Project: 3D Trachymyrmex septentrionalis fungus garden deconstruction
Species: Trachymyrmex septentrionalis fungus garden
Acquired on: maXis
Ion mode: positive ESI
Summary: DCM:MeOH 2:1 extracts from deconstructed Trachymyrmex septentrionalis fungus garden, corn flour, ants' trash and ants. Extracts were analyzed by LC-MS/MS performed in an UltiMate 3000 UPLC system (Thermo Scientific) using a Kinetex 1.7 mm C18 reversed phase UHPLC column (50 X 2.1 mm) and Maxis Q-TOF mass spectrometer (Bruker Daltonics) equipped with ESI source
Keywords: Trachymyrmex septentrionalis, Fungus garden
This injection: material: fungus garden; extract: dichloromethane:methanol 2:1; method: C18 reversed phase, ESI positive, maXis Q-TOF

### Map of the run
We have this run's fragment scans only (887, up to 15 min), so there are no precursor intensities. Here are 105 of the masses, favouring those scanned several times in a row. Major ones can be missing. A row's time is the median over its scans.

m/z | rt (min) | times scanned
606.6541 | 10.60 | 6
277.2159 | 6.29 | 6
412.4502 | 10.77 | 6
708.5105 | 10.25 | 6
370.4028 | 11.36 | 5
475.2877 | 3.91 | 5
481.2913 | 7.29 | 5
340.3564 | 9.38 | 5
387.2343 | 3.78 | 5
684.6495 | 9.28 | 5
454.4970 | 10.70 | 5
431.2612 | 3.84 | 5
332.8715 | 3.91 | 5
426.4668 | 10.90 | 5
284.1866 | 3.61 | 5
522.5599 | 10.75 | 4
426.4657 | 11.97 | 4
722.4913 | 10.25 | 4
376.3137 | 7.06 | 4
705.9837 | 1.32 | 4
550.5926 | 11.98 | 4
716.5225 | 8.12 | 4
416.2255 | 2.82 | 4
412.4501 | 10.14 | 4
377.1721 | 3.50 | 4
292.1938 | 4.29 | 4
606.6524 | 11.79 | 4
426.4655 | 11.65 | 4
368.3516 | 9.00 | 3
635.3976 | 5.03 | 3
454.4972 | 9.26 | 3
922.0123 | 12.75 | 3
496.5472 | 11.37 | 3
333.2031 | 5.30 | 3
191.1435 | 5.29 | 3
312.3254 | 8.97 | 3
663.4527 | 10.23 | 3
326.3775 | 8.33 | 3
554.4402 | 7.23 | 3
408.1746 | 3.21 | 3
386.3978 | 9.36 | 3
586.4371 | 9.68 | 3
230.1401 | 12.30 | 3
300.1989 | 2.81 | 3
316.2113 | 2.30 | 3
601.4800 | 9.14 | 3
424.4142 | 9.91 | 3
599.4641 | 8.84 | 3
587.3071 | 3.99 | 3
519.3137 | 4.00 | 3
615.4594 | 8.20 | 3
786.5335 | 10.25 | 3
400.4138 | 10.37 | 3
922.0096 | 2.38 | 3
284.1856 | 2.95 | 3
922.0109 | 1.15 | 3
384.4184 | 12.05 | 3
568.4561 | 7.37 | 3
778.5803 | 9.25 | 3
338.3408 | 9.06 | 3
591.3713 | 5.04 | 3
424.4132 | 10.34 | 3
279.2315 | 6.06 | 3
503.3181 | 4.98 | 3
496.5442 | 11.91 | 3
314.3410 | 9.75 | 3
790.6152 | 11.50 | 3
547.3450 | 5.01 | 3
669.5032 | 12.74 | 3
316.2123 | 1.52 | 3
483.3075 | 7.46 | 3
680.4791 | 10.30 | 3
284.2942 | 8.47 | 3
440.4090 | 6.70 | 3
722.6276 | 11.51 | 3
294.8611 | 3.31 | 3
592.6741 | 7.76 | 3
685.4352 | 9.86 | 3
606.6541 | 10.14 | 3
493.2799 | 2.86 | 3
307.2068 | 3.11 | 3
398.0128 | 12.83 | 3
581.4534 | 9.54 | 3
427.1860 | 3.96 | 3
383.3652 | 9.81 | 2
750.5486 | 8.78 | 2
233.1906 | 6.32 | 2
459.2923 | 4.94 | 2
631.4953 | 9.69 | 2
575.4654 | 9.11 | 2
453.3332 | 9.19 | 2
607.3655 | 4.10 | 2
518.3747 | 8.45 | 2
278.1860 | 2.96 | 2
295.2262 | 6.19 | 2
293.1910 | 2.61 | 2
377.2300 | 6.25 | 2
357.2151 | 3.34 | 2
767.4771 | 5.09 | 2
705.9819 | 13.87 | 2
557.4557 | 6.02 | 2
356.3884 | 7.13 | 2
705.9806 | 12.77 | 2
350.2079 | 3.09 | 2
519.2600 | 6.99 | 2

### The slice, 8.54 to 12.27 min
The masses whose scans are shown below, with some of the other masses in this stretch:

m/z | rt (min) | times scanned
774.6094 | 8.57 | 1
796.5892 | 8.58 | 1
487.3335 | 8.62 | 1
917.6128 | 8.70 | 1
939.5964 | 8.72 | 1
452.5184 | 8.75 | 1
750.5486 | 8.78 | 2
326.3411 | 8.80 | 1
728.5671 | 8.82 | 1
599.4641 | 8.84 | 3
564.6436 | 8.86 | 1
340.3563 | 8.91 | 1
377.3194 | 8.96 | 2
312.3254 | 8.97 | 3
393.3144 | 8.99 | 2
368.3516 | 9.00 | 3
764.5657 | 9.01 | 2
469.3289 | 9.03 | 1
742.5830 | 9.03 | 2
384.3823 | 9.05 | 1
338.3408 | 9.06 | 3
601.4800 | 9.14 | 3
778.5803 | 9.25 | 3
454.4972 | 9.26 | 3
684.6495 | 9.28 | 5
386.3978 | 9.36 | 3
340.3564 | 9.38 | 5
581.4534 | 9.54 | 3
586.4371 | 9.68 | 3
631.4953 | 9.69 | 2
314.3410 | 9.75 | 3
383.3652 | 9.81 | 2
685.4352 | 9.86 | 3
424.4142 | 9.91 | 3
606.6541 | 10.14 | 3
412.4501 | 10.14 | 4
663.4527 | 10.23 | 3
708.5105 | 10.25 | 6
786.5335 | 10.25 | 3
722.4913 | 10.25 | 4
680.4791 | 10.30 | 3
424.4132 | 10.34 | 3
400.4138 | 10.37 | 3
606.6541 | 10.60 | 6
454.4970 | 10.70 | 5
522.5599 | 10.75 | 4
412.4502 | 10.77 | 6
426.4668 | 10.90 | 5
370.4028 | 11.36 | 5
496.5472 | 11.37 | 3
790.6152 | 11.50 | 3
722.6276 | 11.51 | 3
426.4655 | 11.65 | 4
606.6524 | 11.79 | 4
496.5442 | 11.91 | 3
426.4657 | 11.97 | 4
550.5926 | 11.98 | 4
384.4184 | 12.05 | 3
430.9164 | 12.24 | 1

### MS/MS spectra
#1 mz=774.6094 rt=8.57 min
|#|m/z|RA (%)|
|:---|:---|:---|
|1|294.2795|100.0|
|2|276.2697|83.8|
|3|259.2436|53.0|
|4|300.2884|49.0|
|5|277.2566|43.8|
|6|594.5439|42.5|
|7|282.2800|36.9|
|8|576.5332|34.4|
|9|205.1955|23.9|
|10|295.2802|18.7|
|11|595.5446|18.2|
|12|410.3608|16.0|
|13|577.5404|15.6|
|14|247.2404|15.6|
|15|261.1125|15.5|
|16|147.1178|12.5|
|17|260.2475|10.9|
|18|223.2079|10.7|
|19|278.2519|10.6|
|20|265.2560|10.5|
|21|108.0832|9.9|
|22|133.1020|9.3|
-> Probably HexCer 37:1;O4, C43H83NO10, as [M+H]+.
Peaks:
133.1020: C10H13+
147.1178: C11H15+
205.1955: C15H25+
223.2079: C15H27O+
259.2436: C19H31+
261.1125: C15H17O4+
276.2697: C19H34N+
282.2800: C18H36NO+
294.2795: C19H36NO+
576.5332: C37H70NO3+
594.5439: C37H72NO4+

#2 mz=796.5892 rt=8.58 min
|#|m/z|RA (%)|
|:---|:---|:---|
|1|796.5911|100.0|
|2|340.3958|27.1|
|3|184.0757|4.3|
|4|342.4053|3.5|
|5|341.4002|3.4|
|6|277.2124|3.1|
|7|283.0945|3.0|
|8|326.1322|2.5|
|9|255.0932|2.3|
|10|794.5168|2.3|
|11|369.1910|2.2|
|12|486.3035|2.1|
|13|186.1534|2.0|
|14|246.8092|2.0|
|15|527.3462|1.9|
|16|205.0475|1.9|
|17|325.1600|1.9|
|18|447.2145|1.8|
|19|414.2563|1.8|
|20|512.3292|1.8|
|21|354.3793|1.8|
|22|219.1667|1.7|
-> Elutes with scan 1, and the two masses fit one molecule, C43H83NO10, as [M+H]+ there and [M+Na]+ here. Probably HexCer 37:1;O4, C43H83NO10, as [M+Na]+. Another ion of the same compound would help confirm this.
Peaks:
184.0757: C12H10NO+
340.3958: C23H50N+
486.3035: C23H45NNaO8+
796.5911: C43H83NNaO10+ (precursor)

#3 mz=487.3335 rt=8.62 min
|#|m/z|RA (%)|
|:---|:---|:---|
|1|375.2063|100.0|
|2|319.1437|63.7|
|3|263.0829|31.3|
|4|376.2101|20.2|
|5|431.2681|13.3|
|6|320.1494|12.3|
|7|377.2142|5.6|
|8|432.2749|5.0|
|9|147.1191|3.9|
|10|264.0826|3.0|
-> Tentative composition C30H48O3P+. A better scan would help confirm this.

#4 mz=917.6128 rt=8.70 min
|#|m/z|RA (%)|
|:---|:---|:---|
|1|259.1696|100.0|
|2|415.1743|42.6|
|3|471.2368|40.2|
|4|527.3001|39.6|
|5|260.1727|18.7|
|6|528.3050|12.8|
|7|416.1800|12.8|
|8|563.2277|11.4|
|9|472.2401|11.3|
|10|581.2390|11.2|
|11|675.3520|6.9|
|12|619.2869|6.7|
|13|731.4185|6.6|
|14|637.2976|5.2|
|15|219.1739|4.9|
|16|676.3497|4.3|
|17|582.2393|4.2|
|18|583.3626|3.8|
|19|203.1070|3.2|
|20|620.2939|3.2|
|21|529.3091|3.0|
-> [M+H]+ of C56H84O10, probably CC(C)(C)c1cc(CCC(=O)OCC(CO)(COC(=O)CCc2cc(C(C)(C)C)c(O)c(C(C)(C)C)c2)COC(=O)CCc2cc(C(C)(C)C)c(O)c(C(C)(C)C)c2)cc(C(C)(C)C)c1O.
Structure candidates for C56H84O10 [M+H]+, most likely first:
CC(C)(C)c1cc(CCC(=O)OCC(CO)(COC(=O)CCc2cc(C(C)(C)C)c(O)c(C(C)(C)C)c2)COC(=O)CCc2cc(C(C)(C)C)c(O)c(C(C)(C)C)c2)cc(C(C)(C)C)c1O: 0.73
other: 0.27
Peaks:
219.1739: C15H23O+ from *Cc1cc(C(C)(C)C)c(O)c(C(C)(C)C)c1
259.1696: C17H23O2+
415.1743: C23H27O7+
471.2368: C27H35O7+
527.3001: C31H43O7+
563.2277: C32H35O9+
581.2390: C32H37O10+
675.3520: C40H51O9+
731.4185: C44H59O9+

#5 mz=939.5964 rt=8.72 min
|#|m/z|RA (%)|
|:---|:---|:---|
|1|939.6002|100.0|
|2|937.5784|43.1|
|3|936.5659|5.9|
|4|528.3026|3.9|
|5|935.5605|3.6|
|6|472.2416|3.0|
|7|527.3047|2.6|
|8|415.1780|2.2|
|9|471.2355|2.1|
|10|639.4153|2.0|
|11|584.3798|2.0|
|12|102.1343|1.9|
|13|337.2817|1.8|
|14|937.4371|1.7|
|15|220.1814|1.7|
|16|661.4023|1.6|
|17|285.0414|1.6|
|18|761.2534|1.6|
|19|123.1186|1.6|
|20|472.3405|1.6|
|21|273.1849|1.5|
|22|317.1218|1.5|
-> Appears at about the same time as scan 4, and the two masses fit one molecule, C56H84O10, as [M+H]+ there and [M+Na]+ here. That would make the ion C56H84NaO10+.

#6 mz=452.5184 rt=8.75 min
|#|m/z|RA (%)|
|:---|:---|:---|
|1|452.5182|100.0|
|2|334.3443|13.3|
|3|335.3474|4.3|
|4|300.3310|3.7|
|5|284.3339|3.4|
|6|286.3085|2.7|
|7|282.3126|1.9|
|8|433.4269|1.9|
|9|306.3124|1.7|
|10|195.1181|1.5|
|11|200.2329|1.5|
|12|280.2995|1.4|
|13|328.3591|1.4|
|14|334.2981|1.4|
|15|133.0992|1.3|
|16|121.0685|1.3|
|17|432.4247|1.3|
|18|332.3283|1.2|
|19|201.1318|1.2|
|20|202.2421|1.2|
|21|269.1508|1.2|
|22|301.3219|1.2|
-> Tentative composition C31H66N+.

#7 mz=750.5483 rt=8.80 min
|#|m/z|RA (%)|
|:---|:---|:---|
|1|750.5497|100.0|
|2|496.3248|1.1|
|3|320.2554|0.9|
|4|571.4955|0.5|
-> Ion C41H77NNaO9+, likely [M+Na]+ of C41H77NO9; structure open.
Peaks:
320.2554: C18H35NNaO2+
496.3248: C25H47NNaO7+
571.4955: C34H67O6+
750.5497: C41H77NNaO9+ (precursor)

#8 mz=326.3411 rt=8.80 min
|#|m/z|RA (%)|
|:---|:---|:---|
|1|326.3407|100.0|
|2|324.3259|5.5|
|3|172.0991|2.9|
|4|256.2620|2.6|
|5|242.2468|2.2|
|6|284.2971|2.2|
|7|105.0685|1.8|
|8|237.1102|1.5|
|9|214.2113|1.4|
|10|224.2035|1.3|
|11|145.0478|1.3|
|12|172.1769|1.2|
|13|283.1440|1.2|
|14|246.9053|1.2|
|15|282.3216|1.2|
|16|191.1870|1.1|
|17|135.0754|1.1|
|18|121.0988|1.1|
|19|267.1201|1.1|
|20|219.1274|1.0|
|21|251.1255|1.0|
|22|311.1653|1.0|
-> Tentative composition C21H44NO+.

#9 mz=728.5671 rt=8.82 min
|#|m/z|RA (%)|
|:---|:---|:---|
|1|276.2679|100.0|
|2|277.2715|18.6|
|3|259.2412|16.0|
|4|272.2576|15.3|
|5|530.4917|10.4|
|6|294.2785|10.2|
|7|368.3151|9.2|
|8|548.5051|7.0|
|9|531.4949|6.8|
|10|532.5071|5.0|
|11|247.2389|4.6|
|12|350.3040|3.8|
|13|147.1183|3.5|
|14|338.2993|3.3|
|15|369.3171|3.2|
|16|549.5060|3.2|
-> Comes out with scan 7, and the two masses fit one molecule, C41H77NO9, as [M+Na]+ there and [M+H]+ here. [M+H]+ of HexCer 35:2;O3, C41H77NO9.
Peaks:
259.2412: C19H31+
272.2576: C16H34NO2+
276.2679: C19H34N+
294.2785: C19H36NO+
368.3151: C22H42NO3+
531.4949: C39H63+
532.5071: C35H66NO2+
548.5051: C35H66NO3+

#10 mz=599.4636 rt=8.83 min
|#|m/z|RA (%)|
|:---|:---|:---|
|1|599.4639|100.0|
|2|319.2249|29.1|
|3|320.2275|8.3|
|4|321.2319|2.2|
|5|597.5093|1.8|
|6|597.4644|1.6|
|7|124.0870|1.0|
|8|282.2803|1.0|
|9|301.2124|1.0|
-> Tentative composition C36H64NaO5+. Another ion of the same compound would help confirm this.
Peaks:
319.2249: C18H32NaO3+
599.4639: C36H64NaO5+ (precursor)

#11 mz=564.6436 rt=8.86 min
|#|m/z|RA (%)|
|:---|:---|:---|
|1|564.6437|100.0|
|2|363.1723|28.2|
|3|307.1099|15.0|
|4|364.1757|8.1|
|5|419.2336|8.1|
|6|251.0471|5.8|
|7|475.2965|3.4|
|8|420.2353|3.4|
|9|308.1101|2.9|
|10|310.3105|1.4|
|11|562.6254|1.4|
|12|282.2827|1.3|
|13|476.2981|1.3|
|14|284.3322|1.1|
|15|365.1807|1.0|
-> Tentative composition C39H82N+. A better scan would help confirm this.

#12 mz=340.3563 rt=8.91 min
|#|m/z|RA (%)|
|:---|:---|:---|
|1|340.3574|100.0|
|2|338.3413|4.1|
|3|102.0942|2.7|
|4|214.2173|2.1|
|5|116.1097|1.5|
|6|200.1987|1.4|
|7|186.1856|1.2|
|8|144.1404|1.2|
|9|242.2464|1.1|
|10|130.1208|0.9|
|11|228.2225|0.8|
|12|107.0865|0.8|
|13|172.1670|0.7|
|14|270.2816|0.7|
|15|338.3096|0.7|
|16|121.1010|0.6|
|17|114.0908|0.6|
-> Tentative composition C22H46NO+. A better scan would help confirm this.

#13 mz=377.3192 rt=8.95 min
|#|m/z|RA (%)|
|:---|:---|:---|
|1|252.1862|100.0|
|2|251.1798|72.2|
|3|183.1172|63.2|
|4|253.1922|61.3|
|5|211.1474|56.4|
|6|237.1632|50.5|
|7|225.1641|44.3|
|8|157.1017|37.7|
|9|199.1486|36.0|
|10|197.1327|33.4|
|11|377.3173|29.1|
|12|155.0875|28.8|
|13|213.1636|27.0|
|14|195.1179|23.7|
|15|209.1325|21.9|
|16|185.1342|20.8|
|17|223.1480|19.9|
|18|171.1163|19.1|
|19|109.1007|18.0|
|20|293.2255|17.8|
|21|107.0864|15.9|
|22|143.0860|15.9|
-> Tentative composition C28H41+.
Structure candidates, most likely first:
CC(C)C(C)C=CC(C)C1CC=C2C3=C(CCC21C)C1(C)CCC(O)CC1=CC3 as [M+H-H2O]+: 0.08
CC(C)C(C)C=CC(C)C1CCC2C3=CC=C4C=CCCC4(C)C3=CCC21C as [M+H]+: 0.07
other: 0.85
Peaks:
107.0864: C8H11+
109.1007: C8H13+
143.0860: C11H11+
157.1017: C12H13+
171.1163: C13H15+
183.1172: C14H15+
185.1342: C14H17+
195.1179: C15H15+
197.1327: C15H17+
199.1486: C15H19+
209.1325: C16H17+
213.1636: C16H21+
223.1480: C17H19+
225.1641: C17H21+
237.1632: C18H21+
251.1798: C19H23+
293.2255: C22H29+ (C6H12 lost)
377.3173: C28H41+ (precursor)

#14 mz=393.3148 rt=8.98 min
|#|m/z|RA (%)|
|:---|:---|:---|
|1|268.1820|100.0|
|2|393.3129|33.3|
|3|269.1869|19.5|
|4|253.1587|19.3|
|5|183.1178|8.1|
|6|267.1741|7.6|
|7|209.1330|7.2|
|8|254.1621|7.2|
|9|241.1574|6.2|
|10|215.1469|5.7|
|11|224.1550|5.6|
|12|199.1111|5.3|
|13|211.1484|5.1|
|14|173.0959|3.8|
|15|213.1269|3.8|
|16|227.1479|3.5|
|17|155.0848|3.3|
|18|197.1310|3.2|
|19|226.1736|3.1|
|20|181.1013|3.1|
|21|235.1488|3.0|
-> Tentative composition C28H41O+. A better scan would help confirm this.
Structure candidates for C28H40O [M+H]+, most likely first:
Ergosta-4,6,8(14),22-tetraen-3-one, CC(C)C(C)C=CC(C)C1CCC2=C3C=CC4=CC(=O)CCC4(C)C3CCC21C: 0.17
CC(C)C(C)C=CC(C)C1CCC2C3C=CC4=CC(=O)CCC4(C)C3=CCC12C: 0.09
24-methylenecholesta-4,6,8(14)-trien-3-one, C=C(CCC(C)C1CCC2=C3C=CC4=CC(=O)CCC4(C)C3CCC21C)C(C)C: 0.04
other: 0.70
Peaks:
183.1178: C14H15+
199.1111: C14H15O+
209.1330: C16H17+
211.1484: C16H19+
253.1587: C18H21O+
267.1741: C19H23O+
268.1820: C19H24O+•
393.3129: C28H41O+ (precursor)

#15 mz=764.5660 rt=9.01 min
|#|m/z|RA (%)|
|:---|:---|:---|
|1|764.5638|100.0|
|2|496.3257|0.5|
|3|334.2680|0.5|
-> Ion C42H79NNaO9+, likely [M+Na]+ of C42H79NO9; structure open. A better scan would help confirm this.
Peaks:
334.2680: C25H34+•
764.5638: C42H79NNaO9+ (precursor)

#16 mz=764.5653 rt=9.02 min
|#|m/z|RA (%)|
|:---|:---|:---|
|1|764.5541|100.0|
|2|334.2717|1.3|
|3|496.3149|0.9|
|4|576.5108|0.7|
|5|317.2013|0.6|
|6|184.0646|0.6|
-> Ion C42H79NNaO9+, likely [M+Na]+ of C42H79NO9; structure open. A better scan would help confirm this.
Peaks:
317.2013: C19H27NO3+•
334.2717: C19H37NNaO2+

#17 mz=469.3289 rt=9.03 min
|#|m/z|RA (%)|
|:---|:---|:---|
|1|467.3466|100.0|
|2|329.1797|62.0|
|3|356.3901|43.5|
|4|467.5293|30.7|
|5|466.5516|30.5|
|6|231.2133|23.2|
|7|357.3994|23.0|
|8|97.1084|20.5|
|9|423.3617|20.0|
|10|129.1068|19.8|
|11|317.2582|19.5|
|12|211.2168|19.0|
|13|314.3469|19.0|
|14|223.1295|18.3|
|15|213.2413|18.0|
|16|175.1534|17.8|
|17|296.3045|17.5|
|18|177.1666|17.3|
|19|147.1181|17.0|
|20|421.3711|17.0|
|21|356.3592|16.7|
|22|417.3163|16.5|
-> Tentative composition C30H45O4+. A better scan would help confirm this.

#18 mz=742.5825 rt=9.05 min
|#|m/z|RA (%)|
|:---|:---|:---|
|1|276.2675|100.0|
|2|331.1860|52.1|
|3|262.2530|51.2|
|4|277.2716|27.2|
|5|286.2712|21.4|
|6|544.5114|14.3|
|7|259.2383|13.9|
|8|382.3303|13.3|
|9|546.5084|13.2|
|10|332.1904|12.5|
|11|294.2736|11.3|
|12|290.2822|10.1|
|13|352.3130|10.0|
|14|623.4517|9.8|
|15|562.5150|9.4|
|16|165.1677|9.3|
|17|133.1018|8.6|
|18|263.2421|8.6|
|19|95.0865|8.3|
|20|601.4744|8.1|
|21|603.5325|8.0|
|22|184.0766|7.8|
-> Elutes with scan 15, and together they fit one molecule, C42H79NO9, as [M+Na]+ there and [M+H]+ here. That would make the ion C42H80NO9+.

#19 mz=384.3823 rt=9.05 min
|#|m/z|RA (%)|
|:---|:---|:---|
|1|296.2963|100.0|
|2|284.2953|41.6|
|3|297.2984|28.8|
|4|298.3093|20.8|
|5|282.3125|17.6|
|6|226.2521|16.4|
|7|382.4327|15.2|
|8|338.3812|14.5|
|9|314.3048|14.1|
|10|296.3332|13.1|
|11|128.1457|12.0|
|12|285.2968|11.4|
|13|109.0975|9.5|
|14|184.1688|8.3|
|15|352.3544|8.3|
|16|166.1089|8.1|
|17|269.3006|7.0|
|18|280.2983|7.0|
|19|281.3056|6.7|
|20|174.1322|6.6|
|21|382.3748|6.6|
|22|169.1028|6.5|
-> Tentative composition C24H50NO2+.
Peaks:
284.2953: C18H38NO+
296.2963: C19H38NO+ (C5H12O lost)
296.3332: C20H42N+ (C4H8O2 lost)
314.3048: C19H40NO2+ (C5H10 lost)
338.3812: C23H48N+ (CH2O2 lost)

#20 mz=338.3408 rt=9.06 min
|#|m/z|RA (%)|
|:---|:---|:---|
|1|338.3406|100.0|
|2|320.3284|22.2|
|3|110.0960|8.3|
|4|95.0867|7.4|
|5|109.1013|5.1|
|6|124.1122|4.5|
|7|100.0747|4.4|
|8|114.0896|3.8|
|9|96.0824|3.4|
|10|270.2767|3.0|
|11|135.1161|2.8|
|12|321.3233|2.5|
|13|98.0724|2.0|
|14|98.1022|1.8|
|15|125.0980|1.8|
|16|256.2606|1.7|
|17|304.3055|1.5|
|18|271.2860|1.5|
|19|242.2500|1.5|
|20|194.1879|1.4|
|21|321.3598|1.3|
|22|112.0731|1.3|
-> Composition C22H44NO+; not identified further. A better scan would help confirm this.

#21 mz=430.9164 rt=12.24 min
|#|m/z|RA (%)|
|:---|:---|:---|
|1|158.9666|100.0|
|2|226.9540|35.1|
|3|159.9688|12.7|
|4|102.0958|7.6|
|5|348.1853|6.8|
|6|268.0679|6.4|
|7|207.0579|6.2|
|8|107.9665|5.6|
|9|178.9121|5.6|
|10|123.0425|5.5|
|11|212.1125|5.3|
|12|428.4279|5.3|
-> Likely salt cluster ion.

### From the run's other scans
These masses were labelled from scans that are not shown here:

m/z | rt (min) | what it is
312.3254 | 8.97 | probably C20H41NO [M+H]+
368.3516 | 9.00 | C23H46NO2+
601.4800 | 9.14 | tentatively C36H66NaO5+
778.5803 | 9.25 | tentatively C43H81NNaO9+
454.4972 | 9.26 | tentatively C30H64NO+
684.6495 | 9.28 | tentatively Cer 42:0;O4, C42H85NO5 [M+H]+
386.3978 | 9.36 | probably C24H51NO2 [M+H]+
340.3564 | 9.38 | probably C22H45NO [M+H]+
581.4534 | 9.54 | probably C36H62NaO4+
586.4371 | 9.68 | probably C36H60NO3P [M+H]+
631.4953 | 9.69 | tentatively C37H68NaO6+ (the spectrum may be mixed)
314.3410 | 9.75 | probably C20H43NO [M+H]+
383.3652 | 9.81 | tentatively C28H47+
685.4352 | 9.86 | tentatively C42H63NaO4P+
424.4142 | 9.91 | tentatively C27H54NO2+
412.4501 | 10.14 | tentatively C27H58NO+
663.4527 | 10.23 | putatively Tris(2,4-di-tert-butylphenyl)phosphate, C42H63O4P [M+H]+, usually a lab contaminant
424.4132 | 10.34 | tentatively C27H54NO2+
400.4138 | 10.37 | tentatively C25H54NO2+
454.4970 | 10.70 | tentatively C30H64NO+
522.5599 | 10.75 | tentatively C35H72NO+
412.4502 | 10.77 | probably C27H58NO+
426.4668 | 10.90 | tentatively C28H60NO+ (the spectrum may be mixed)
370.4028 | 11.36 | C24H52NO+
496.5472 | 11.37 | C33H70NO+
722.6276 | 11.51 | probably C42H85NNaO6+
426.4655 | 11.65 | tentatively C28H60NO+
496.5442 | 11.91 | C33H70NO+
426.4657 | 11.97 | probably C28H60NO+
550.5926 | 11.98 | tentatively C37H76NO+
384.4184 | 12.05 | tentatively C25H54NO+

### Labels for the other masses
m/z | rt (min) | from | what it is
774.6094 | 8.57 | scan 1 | likely HexCer 37:1;O4, C43H83NO10 [M+H]+
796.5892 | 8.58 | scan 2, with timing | probably [M+Na]+ of the molecule that gives 774.6094 (likely HexCer 37:1;O4)
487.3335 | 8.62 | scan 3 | tentatively C30H48O3P+
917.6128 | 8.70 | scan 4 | likely CC(C)(C)c1cc(CCC(=O)OCC(CO)(COC(=O)CCc2cc(C(C)(C)C)c(O)c(C(C)(C)C)c2)COC(=O)CCc2cc(C(C)(C)C)c(O)c(C(C)(C)C)c2)cc(C(C)(C)C)c1O, C56H84O10 [M+H]+, usually a lab contaminant
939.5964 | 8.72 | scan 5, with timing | probably [M+Na]+ of the molecule that gives 917.6128 (C56H84O10), usually a lab contaminant
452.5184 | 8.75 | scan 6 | tentatively C31H66N+
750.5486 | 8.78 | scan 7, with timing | probably [M+Na]+ of the molecule that gives 728.5671 (HexCer 35:2;O3)
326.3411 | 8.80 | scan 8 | tentatively C21H44NO+
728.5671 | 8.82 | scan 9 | HexCer 35:2;O3, C41H77NO9 [M+H]+
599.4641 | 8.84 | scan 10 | tentatively C36H64NaO5+
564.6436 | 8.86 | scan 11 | tentatively C39H82N+
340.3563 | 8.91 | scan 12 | tentatively C22H46NO+
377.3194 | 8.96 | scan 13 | tentatively C28H41+
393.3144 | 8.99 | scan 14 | tentatively C28H41O+
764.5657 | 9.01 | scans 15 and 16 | probably C42H79NO9 [M+Na]+
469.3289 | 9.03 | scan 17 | tentatively C30H45O4+
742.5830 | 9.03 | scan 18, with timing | probably [M+H]+ of the molecule that gives 764.5657 (C42H79NO9)
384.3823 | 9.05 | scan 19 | tentatively C24H50NO2+
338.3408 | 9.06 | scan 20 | probably C22H44NO+
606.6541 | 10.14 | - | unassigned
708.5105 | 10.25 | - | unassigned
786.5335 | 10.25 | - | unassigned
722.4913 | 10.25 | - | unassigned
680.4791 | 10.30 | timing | probably [M+NH4]+ of the molecule that gives 663.4527 (putatively Tris(2,4-di-tert-butylphenyl)phosphate), usually a lab contaminant
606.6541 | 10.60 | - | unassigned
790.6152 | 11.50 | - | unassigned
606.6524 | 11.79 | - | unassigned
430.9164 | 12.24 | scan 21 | probably a salt cluster ion

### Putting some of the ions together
- At 8.57 min, 2 masses probably come from one molecule, likely HexCer 37:1;O4 (C43H83NO10): 774.6094 [M+H]+ and 796.5892 [M+Na]+.
- At 8.70 min, 2 masses probably come from one molecule, likely CC(C)(C)c1cc(CCC(=O)OCC(CO)(COC(=O)CCc2cc(C(C)(C)C)c(O)c(C(C)(C)C)c2)COC(=O)CCc2cc(C(C)(C)C)c(O)c(C(C)(C)C)c2)cc(C(C)(C)C)c1O (C56H84O10), usually a lab contaminant: 917.6128 [M+H]+ and 939.5964 [M+Na]+.
- At 8.82 min, 2 masses probably come from one molecule, HexCer 35:2;O3 (C41H77NO9): 728.5671 [M+H]+ and 750.5486 [M+Na]+.
- At 9.01 min, 2 masses probably come from one molecule, C42H79NO9: 764.5657 [M+Na]+ and 742.5830 [M+H]+.
- At 10.23 min, 2 masses probably come from one molecule, putatively Tris(2,4-di-tert-butylphenyl)phosphate (C42H63O4P), usually a lab contaminant: 663.4527 [M+H]+ and 680.4791 [M+NH4]+.